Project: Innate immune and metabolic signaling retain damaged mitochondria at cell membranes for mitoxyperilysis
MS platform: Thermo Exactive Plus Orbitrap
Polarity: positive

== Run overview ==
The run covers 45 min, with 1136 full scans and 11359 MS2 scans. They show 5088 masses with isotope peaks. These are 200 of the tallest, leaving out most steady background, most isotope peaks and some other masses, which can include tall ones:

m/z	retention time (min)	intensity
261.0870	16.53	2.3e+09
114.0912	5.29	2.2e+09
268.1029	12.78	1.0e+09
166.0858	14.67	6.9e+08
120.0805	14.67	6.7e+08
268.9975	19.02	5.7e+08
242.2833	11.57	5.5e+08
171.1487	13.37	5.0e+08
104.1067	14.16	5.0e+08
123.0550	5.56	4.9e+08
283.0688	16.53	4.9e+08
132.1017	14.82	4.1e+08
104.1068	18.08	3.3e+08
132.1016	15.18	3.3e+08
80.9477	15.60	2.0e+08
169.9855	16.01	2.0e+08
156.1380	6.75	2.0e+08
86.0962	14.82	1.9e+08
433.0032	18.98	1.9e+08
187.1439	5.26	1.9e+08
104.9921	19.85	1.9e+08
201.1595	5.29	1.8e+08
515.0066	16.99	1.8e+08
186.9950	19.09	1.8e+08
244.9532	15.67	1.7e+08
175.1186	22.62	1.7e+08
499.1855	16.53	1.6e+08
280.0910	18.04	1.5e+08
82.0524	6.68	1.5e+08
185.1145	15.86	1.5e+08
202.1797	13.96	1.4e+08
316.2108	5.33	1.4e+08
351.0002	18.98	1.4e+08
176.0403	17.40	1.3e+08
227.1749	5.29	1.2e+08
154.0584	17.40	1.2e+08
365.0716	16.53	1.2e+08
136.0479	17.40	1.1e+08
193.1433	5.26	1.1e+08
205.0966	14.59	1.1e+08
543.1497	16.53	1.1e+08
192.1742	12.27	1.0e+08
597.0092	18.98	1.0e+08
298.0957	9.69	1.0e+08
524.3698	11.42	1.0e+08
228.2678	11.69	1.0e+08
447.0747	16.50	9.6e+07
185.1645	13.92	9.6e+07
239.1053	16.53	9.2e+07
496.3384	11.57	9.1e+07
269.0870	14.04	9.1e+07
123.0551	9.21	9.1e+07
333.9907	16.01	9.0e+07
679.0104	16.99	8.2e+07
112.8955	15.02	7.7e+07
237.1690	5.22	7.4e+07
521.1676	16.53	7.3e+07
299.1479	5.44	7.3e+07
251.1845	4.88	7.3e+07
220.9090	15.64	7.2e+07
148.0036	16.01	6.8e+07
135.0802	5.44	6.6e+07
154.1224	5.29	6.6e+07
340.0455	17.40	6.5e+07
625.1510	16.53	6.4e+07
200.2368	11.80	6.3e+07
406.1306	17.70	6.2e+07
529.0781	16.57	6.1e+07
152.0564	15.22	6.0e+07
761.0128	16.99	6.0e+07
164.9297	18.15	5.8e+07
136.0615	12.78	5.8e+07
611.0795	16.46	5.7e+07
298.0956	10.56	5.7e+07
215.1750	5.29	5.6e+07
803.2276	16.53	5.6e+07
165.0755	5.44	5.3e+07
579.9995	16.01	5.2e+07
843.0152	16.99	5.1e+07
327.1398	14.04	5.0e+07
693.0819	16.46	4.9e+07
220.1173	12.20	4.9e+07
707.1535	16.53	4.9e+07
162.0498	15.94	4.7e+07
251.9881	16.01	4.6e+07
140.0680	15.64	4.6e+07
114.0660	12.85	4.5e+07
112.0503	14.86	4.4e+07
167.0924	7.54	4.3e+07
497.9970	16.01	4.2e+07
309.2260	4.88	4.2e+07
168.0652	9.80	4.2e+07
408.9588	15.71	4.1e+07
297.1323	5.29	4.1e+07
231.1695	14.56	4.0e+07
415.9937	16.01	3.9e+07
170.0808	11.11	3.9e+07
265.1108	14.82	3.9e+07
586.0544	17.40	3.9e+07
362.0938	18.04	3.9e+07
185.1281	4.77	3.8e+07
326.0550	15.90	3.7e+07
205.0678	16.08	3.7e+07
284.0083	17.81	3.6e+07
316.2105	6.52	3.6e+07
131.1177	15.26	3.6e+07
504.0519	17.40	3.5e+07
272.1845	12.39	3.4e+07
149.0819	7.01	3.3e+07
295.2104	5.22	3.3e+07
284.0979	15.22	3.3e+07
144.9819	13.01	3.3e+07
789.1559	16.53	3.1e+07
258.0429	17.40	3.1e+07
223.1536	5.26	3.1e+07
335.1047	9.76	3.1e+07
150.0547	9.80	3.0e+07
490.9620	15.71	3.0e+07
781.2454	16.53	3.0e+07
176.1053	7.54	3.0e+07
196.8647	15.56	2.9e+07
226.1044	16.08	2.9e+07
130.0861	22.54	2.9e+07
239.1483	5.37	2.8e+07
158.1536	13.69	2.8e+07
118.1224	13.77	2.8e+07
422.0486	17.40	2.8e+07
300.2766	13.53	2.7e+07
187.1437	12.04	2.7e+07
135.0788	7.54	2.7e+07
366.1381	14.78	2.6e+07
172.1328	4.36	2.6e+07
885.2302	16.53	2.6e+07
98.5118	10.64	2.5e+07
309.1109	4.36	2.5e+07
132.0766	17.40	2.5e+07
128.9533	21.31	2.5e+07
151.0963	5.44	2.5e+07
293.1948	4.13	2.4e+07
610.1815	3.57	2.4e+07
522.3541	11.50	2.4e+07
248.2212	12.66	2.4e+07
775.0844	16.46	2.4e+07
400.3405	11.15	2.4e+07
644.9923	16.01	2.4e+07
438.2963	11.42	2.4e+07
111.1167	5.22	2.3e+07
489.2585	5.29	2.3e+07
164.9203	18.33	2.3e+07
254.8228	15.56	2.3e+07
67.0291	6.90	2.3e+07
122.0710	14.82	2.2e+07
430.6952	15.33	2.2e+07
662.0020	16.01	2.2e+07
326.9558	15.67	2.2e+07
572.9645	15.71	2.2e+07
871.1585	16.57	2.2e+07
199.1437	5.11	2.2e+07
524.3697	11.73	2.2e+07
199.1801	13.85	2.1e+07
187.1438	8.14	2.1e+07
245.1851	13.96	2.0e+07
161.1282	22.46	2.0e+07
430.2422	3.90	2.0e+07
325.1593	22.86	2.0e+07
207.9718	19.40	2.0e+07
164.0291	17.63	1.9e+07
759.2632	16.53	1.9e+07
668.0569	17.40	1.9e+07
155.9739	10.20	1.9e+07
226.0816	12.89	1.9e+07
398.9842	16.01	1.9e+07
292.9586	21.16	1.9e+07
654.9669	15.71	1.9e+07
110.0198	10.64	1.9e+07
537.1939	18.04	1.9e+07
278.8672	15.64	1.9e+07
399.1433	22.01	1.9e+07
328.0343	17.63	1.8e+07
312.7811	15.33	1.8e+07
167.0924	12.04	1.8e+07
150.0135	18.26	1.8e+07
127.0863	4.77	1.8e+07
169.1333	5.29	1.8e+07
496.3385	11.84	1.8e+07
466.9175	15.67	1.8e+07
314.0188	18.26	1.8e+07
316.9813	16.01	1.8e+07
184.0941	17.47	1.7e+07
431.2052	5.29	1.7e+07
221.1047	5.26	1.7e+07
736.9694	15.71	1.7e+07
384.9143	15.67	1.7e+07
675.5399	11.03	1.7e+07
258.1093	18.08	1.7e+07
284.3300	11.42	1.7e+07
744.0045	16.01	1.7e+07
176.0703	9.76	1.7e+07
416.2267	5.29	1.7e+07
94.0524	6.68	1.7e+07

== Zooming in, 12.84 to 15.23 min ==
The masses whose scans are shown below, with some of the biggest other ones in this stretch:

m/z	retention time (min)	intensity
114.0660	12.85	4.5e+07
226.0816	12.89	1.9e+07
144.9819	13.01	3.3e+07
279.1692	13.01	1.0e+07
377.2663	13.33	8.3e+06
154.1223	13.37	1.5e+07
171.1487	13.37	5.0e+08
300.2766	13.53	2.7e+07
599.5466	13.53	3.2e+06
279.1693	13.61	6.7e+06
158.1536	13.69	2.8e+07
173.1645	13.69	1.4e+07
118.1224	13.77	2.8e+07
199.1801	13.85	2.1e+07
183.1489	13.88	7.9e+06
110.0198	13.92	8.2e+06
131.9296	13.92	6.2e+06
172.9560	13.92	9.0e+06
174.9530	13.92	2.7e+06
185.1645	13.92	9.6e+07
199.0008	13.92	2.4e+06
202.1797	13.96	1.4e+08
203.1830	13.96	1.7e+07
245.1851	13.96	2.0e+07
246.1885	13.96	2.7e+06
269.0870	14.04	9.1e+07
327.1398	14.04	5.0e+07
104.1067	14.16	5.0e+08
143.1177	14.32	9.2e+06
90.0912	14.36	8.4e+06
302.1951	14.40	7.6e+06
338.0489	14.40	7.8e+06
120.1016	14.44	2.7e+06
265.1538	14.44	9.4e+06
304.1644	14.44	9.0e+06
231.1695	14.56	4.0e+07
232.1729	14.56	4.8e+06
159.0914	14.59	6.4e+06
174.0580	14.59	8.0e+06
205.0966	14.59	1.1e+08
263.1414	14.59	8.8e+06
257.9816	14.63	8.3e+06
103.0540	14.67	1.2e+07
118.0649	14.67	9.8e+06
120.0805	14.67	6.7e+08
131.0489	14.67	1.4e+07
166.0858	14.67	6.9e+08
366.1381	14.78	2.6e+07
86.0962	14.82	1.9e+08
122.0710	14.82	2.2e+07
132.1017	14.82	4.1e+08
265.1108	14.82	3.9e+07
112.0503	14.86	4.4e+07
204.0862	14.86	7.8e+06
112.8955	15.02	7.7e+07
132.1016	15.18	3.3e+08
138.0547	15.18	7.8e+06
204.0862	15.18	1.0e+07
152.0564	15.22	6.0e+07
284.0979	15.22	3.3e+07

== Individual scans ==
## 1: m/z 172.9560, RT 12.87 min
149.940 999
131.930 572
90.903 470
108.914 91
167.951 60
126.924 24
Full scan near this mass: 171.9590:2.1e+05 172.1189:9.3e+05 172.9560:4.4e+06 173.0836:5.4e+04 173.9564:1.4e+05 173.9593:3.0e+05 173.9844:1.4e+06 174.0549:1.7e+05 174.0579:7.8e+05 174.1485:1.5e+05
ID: Reads as inorganic or metal-containing ion.

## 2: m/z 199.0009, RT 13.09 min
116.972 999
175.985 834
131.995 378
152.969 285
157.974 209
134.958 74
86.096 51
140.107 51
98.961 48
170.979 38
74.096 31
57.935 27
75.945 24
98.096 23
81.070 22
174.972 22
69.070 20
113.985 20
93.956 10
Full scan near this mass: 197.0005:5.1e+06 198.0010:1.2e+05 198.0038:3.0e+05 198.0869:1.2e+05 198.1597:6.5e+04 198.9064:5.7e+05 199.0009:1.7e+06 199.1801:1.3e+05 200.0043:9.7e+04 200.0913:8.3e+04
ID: Reads as inorganic or metal-containing ion.

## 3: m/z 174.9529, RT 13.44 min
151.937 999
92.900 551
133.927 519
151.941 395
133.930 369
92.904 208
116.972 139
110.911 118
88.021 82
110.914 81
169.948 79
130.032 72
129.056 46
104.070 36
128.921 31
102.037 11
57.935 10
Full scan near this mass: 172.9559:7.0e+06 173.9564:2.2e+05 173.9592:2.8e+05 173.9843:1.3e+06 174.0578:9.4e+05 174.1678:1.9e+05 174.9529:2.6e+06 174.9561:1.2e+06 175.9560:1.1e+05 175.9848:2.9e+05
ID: Reads as inorganic or metal-containing ion.

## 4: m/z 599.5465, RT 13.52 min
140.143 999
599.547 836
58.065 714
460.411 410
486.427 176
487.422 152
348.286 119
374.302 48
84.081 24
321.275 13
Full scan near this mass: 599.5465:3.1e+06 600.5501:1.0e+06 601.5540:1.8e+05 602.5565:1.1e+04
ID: Tentative composition C35H67N8+.
Chance of each structure for C35H66N8 [M+H]+:
CC(C)(C)CC(C)(C)Nc1nc2nc(n1)N(C1CC(C)(C)NC(C)(C)C1)CCCCCCN2C1CC(C)(C)NC(C)(C)C1: 16%
Cc1nc(NC2CCCCC2)nc(N(CCCCCCN(C)C2CC(C)(C)NC(C)(C)C2)C2CC(C)(C)NC(C)(C)C2)n1: 10%
something else: 74%
Peak assignments:
58.065: C3H8N+
140.143: C9H18N+
348.286: C18H34N7+
374.302: C20H36N7+
460.411: C26H50N7+
486.427: C28H52N7+
487.422: C27H51N8+
599.547: C35H67N8+ precursor

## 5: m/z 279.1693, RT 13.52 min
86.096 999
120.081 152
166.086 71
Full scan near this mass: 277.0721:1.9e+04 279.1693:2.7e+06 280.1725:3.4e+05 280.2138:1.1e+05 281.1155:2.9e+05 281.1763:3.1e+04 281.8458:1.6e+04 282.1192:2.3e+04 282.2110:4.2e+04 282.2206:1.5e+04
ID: [M+H]+ of C15H22N2O3; a weak lead is H-Leu-Phe-OH, CC(C)CC(N)C(=O)NC(Cc1ccccc1)C(=O)O or something close to it. Likely class: Carboxylic acids and derivatives.
Peak assignments:
86.096: C5H12N+
120.081: C8H10N+
166.086: C9H12NO2+

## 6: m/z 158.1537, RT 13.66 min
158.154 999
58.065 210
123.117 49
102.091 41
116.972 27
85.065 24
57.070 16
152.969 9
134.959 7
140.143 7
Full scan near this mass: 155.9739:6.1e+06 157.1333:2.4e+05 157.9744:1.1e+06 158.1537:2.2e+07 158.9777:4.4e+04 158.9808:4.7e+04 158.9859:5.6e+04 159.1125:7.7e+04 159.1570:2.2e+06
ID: Likely 2,2,6,6-Tetramethyl-4-piperidinol, CC1(C)CC(O)CC(C)(C)N1 (C9H19NO, [M+H]+).
Chance of each structure for C9H19NO [M+H]+:
2,2,6,6-Tetramethyl-4-piperidinol, CC1(C)CC(O)CC(C)(C)N1: 76%
something else: 24%
Peak assignments:
57.070: C4H9+
58.065: C3H8N+
85.065: C5H9O+ (C4H11N lost)
102.091: C5H12NO+ (C4H8 lost)
123.117: C9H15+ (H2O + NH3 lost)
158.154: C9H20NO+ precursor

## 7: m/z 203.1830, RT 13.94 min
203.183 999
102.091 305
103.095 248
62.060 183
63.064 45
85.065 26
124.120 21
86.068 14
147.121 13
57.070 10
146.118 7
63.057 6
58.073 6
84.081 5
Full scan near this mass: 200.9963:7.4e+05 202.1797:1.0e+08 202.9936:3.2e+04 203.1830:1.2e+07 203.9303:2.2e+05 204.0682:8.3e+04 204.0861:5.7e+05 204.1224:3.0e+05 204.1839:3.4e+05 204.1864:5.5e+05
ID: Composition C11H24NO2+; not identified further. Likely class: Piperidines. The selected precursor is its M+1 isotope peak.

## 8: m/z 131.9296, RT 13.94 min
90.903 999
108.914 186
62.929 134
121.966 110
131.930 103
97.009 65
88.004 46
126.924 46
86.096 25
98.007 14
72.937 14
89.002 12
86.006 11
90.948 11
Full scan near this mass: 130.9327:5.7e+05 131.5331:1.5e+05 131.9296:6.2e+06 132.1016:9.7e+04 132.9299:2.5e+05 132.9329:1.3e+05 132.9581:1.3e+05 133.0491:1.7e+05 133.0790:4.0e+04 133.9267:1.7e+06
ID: Reads as inorganic or metal-containing ion.

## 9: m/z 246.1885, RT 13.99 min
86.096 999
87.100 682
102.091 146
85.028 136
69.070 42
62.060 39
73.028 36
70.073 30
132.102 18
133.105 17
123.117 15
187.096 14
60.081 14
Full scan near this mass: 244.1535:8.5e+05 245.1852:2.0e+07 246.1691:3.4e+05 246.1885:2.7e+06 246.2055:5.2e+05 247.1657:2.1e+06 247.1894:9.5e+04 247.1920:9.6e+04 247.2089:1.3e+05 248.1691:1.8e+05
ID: Ion C12H25N2O3+, likely [M+H]+ of C12H24N2O3; structure open. Likely class: Carboxylic acids and derivatives. The selected precursor is its M+1 isotope peak.

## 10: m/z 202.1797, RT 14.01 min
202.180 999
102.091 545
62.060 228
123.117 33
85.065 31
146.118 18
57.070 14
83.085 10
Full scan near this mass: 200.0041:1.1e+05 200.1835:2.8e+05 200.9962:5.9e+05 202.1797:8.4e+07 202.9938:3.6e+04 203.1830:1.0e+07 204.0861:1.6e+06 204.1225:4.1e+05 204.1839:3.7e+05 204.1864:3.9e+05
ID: Likely 4-Hydroxy-1-(2-hydroxyethyl)-2,2,6,6-tetramethylpiperidine, CC1(C)CC(O)CC(C)(C)N1CCO (C11H23NO2, [M+H]+). Likely class: Piperidines.
Chance of each structure for C11H23NO2 [M+H]+:
4-Hydroxy-1-(2-hydroxyethyl)-2,2,6,6-tetramethylpiperidine, CC1(C)CC(O)CC(C)(C)N1CCO: 78%
1-(2-hydroxyethyl)-2,2,5,6-tetramethylpiperidin-4-ol, CC1C(O)CC(C)(C)N(CCO)C1C: 4%
1-(2-hydroxyethyl)-2,2,5,5-tetramethylpiperidin-4-ol, CC1(C)CN(CCO)C(C)(C)CC1O: 4%
something else: 14%
Peak assignments:
62.060: C2H8NO+
85.065: C5H9O+
102.091: C5H12NO+
123.117: C9H15+
202.180: C11H24NO2+ precursor

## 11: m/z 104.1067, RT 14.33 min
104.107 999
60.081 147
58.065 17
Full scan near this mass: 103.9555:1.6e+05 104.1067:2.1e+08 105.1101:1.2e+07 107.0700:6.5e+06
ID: Likely Choline, C[N+](C)(C)CCO (C5H14NO, [M]+). Likely class: Organonitrogen compounds.
Chance of each structure for C5H14NO [M]+:
Choline, C[N+](C)(C)CCO: 74%
something else: 26%
Peak assignments:
58.065: C3H8N+ dimethyliminium
60.081: C3H10N+ protonated trimethylamine
104.107: C5H14NO+ precursor

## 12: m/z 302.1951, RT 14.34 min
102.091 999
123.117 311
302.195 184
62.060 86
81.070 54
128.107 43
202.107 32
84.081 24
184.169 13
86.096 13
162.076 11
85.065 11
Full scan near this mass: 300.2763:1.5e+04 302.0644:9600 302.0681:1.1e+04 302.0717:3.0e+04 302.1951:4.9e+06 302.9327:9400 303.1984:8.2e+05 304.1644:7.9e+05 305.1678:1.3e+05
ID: [M+H]+ of C15H27NO5; best candidate, uncertain: CC1(C)CC(OC(=O)CCC(=O)O)CC(C)(C)N1CCO.
Chance of each structure for C15H27NO5 [M+H]+:
CC1(C)CC(OC(=O)CCC(=O)O)CC(C)(C)N1CCO: 65%
CC1(C)CC(O)CC(C)(C)N1CCOC(=O)CCC(=O)O: 5%
CCON1C(C)(C)CC(OC(=O)CCC(=O)O)CC1(C)C: 4%
CC(O)N1C(C)(C)CC(OC(=O)CCC(=O)O)CC1(C)C: 3%
something else: 23%
Peak assignments:
62.060: C2H8NO+
81.070: C6H9+
102.091: C5H12NO+
123.117: C9H15+
128.107: C7H14NO+
302.195: C15H28NO5+ precursor

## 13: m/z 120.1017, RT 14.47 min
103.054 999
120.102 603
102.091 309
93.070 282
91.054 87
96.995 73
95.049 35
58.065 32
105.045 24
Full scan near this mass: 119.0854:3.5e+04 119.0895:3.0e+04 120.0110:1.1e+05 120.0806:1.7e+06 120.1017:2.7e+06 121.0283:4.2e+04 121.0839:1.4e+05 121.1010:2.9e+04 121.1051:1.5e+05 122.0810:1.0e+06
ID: Ion C5H14NO2+, likely [M+H]+ of C5H13NO2; structure open.

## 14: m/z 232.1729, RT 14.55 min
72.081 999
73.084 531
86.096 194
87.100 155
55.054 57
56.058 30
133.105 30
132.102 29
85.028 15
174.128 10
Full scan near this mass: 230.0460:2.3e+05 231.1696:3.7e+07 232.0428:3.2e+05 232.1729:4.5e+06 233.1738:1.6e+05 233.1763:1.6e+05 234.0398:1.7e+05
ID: Ion C11H23N2O3+, likely [M+H]+ of C11H22N2O3; structure open. Likely class: Carboxylic acids and derivatives. The selected precursor is its M+1 isotope peak.

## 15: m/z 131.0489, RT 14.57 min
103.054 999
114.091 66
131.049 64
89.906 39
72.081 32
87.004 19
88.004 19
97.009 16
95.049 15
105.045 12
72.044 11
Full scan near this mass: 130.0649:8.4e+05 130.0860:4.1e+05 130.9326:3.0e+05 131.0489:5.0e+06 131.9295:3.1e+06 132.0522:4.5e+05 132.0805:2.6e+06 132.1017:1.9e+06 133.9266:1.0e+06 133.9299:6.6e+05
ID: Likely Cinnamic acid, O=C(O)C=Cc1ccccc1 (C9H8O2, [M+H-H2O]+).
Chance of each structure for C9H8O2 [M+H-H2O]+:
Cinnamic acid, O=C(O)C=Cc1ccccc1: 74%
something else: 26%
Peak assignments:
103.054: C8H7+ (CO lost)
131.049: C9H7O+ precursor

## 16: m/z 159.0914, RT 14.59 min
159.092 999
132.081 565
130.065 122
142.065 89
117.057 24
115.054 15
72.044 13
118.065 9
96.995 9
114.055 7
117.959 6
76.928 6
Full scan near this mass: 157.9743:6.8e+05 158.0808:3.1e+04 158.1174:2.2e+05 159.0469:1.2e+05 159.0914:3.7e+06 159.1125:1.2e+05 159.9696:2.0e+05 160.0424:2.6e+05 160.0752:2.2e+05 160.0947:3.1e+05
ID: Ion C10H11N2+, likely [M+H]+ of C10H10N2; structure open.
Chance of each structure for C10H10N2 [M+H]+:
1,2,3,4-tetrahydropyrrolo[2,3-b]indole, c1ccc2c3c([nH]c2c1)NCC3: 15%
something else: 85%
Peak assignments:
130.065: C9H8N+ (CH3N lost)
132.081: C9H10N+ (HCN lost)
142.065: C10H8N+ (NH3 lost)
159.092: C10H11N2+ precursor

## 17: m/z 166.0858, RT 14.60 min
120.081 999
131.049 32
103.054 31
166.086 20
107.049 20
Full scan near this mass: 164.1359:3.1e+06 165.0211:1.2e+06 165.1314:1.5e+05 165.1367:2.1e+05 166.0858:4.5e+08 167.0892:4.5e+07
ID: Phenylalanine, NC(Cc1ccccc1)C(=O)O; C9H11NO2, [M+H]+. No standard was run. Likely class: Carboxylic acids and derivatives.
Chance of each structure for C9H11NO2 [M+H]+:
Phenylalanine, NC(Cc1ccccc1)C(=O)O: 94%
something else: 6%
Peak assignments:
120.081: C8H10N+ phenylalanine immonium
166.086: C9H12NO2+ precursor

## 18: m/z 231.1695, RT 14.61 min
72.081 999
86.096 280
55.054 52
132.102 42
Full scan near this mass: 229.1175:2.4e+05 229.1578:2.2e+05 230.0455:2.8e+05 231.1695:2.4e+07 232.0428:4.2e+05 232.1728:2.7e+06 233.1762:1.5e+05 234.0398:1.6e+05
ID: Ion C11H23N2O3+, likely [M+H]+ of C11H22N2O3; structure open. Likely class: Carboxylic acids and derivatives.
Chance of each structure for C11H22N2O3 [M+H]+:
Valylleucine, CC(C)CC(NC(=O)C(N)C(C)C)C(=O)O: 8%
ValylIsoleucine, CCC(C)C(NC(=O)C(N)C(C)C)C(=O)O: 5%
something else: 87%
Peak assignments:
55.054: C4H7+
72.081: C4H10N+
86.096: C5H12N+
132.102: C6H14NO2+ (C5H9NO lost)

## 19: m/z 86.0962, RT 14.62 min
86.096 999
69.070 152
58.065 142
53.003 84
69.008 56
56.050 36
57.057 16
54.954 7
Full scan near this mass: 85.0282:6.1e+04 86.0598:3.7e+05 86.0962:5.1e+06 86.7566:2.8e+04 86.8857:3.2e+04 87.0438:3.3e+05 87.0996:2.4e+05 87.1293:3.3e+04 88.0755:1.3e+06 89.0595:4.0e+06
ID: Composition C5H12N+; not identified further. May be an in-source fragment.
Peak assignments:
56.050: C3H6N+ (C2H6 lost)
58.065: C3H8N+ (C2H4 lost)
69.070: C5H9+ (NH3 lost)
86.096: C5H12N+ precursor

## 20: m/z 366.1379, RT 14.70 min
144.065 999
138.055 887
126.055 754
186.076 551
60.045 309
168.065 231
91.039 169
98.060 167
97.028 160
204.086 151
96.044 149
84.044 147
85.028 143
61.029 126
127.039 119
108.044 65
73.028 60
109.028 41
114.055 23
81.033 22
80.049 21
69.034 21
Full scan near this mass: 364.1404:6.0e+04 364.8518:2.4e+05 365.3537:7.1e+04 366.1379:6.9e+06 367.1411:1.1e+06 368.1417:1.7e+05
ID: Composition C14H24NO10+; not identified further. Likely class: Organooxygen compounds.
Peak assignments:
60.045: C2H6NO+
61.029: C2H5O2+
73.028: C3H5O2+
84.044: C4H6NO+
85.028: C4H5O2+
91.039: C3H7O3+
96.044: C5H6NO+
97.028: C5H5O2+
98.060: C5H8NO+
108.044: C6H6NO+
109.028: C6H5O2+
126.055: C6H8NO2+
127.039: C6H7O3+
138.055: C7H8NO2+
144.065: C6H10NO3+
168.065: C8H10NO3+
186.076: C8H12NO4+
204.086: C8H14NO5+

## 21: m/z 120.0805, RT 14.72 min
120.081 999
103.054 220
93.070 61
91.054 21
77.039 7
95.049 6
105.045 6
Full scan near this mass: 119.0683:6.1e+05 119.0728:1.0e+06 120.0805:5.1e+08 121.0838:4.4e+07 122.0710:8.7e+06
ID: Comes out with scan 17, which has this ion among its fragments, so it may be a piece broken off in the ion source. Going by this scan only: Composition C8H10N+; not identified further. May be an in-source fragment.
Peak assignments:
91.054: C7H7+ (CH3N lost)
93.070: C7H9+ (HCN lost)
103.054: C8H7+ (NH3 lost)
120.081: C8H10N+ precursor

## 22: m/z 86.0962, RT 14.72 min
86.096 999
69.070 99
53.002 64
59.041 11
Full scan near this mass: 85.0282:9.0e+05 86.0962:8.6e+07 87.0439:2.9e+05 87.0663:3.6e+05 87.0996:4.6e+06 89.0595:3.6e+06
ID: Composition C5H12N+; not identified further. May be an in-source fragment.
Peak assignments:
69.070: C5H9+ (NH3 lost)
86.096: C5H12N+ precursor

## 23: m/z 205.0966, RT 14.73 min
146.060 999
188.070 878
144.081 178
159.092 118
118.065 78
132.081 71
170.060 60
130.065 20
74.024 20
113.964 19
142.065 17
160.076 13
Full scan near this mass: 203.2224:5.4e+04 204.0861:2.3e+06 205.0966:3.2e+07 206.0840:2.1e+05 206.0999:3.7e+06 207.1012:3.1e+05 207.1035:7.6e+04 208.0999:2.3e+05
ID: Putatively Tryptophan (C11H12N2O2, [M+H]+): NC(Cc1c[nH]c2ccccc12)C(=O)O The isomer O=C(O)CNCc1c[nH]c2ccccc12 fits about as well.
Peak assignments:
74.024: C2H4NO2+
118.065: C8H8N+ (C3H5NO2 lost)
130.065: C9H8N+ (C2H5NO2 lost)
132.081: C9H10N+ (C2H3NO2 lost)
142.065: C10H8N+ (CH5NO2 lost)
144.081: C10H10N+ (CH3NO2 lost)
146.060: C9H8NO+ (C2H5NO lost)
159.092: C10H11N2+ (CH2O2 lost)
160.076: C10H10NO+ (CH3NO lost)
170.060: C11H8NO+ (H2O + NH3 lost)
188.070: C11H10NO2+ (NH3 lost)

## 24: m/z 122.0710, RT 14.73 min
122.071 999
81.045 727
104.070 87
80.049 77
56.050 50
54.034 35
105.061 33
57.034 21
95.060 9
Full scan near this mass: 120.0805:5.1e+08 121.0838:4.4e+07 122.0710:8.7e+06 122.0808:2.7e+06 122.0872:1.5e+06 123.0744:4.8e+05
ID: Composition C6H8N3+; not identified further.
Peak assignments:
54.034: C3H4N+ (C3H4N2 lost)
56.050: C3H6N+ (C3H2N2 lost)
80.049: C5H6N+ (CH2N2 lost)
81.045: C4H5N2+ (C2H3N lost)
122.071: C6H8N3+ precursor

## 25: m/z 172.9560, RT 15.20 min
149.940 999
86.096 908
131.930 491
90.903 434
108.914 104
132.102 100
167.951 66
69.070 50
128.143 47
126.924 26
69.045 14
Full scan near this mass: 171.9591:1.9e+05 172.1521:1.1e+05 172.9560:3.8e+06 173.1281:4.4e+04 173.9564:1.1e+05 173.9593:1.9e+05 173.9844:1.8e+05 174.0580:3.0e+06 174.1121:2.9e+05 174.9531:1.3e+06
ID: Reads as inorganic or metal-containing ion.

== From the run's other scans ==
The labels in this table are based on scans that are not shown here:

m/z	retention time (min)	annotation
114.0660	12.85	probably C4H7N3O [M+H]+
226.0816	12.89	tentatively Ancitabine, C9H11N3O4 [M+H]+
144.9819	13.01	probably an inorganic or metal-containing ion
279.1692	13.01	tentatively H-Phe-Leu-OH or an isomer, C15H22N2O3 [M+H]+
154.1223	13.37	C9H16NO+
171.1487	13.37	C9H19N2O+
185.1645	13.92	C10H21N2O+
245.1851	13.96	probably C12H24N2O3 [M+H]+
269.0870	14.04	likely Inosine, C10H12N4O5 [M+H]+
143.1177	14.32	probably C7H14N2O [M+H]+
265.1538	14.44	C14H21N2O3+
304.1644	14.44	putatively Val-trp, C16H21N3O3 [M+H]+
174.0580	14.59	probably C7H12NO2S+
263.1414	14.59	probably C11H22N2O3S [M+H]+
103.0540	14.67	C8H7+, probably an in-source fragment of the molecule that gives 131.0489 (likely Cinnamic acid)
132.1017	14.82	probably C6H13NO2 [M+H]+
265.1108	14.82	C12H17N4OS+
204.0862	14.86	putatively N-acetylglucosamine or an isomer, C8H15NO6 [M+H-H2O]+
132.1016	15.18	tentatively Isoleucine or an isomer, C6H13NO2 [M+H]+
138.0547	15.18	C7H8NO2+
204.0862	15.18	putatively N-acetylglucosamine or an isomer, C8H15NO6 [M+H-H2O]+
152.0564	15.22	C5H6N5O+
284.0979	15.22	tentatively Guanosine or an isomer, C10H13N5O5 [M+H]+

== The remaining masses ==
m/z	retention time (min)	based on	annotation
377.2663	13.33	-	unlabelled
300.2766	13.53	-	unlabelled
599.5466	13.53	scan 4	tentatively C35H67N8+
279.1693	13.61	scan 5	tentatively H-Leu-Phe-OH or an isomer, C15H22N2O3 [M+H]+
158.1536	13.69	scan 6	likely 2,2,6,6-Tetramethyl-4-piperidinol, C9H19NO [M+H]+, usually a lab contaminant
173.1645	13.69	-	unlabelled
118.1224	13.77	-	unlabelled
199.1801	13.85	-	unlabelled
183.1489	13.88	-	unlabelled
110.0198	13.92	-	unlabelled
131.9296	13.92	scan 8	probably an inorganic or metal-containing ion
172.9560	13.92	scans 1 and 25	probably an inorganic or metal-containing ion
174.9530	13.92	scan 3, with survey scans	probably an isotope peak of 172.9560
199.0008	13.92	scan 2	probably an inorganic or metal-containing ion
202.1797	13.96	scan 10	likely 4-Hydroxy-1-(2-hydroxyethyl)-2,2,6,6-tetramethylpiperidine, C11H23NO2 [M+H]+, usually a lab contaminant
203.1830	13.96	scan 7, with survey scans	probably an isotope peak of 202.1797
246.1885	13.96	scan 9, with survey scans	probably an isotope peak of 245.1851
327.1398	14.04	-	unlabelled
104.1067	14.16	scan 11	likely Choline, C5H14NO [M]+
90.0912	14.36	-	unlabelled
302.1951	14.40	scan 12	tentatively CC1(C)CC(OC(=O)CCC(=O)O)CC(C)(C)N1CCO, C15H27NO5 [M+H]+, usually a lab contaminant
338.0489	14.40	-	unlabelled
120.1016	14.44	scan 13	probably C5H13NO2 [M+H]+
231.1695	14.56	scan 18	probably C11H22N2O3 [M+H]+
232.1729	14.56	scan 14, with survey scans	probably an isotope peak of 231.1695
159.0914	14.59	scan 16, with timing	C10H11N2+, probably an in-source fragment of the molecule that gives 205.0966 (putatively Tryptophan or an isomer)
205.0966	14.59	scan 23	putatively Tryptophan or an isomer, C11H12N2O2 [M+H]+
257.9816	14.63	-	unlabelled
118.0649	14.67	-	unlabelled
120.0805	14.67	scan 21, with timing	C8H10N+, probably an in-source fragment of the molecule that gives 166.0858 (Phenylalanine)
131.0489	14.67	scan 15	likely Cinnamic acid, C9H8O2 [M+H-H2O]+
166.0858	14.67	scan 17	Phenylalanine, C9H11NO2 [M+H]+
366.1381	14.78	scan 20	C14H24NO10+
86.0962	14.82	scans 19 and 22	C5H12N+
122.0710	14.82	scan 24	C6H8N3+
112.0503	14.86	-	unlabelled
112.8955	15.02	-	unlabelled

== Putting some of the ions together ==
- At 14.59 min, 2 masses probably come from one molecule, putatively Tryptophan or an isomer (C11H12N2O2): 205.0966 [M+H]+ and 159.0914 fragment.
- At 14.67 min, 2 masses probably come from one molecule, Phenylalanine (C9H11NO2): 166.0858 [M+H]+ and 120.0805 fragment.
- At 14.67 min, 2 masses probably come from one molecule, likely Cinnamic acid (C9H8O2): 131.0489 [M+H-H2O]+ and 103.0540 fragment.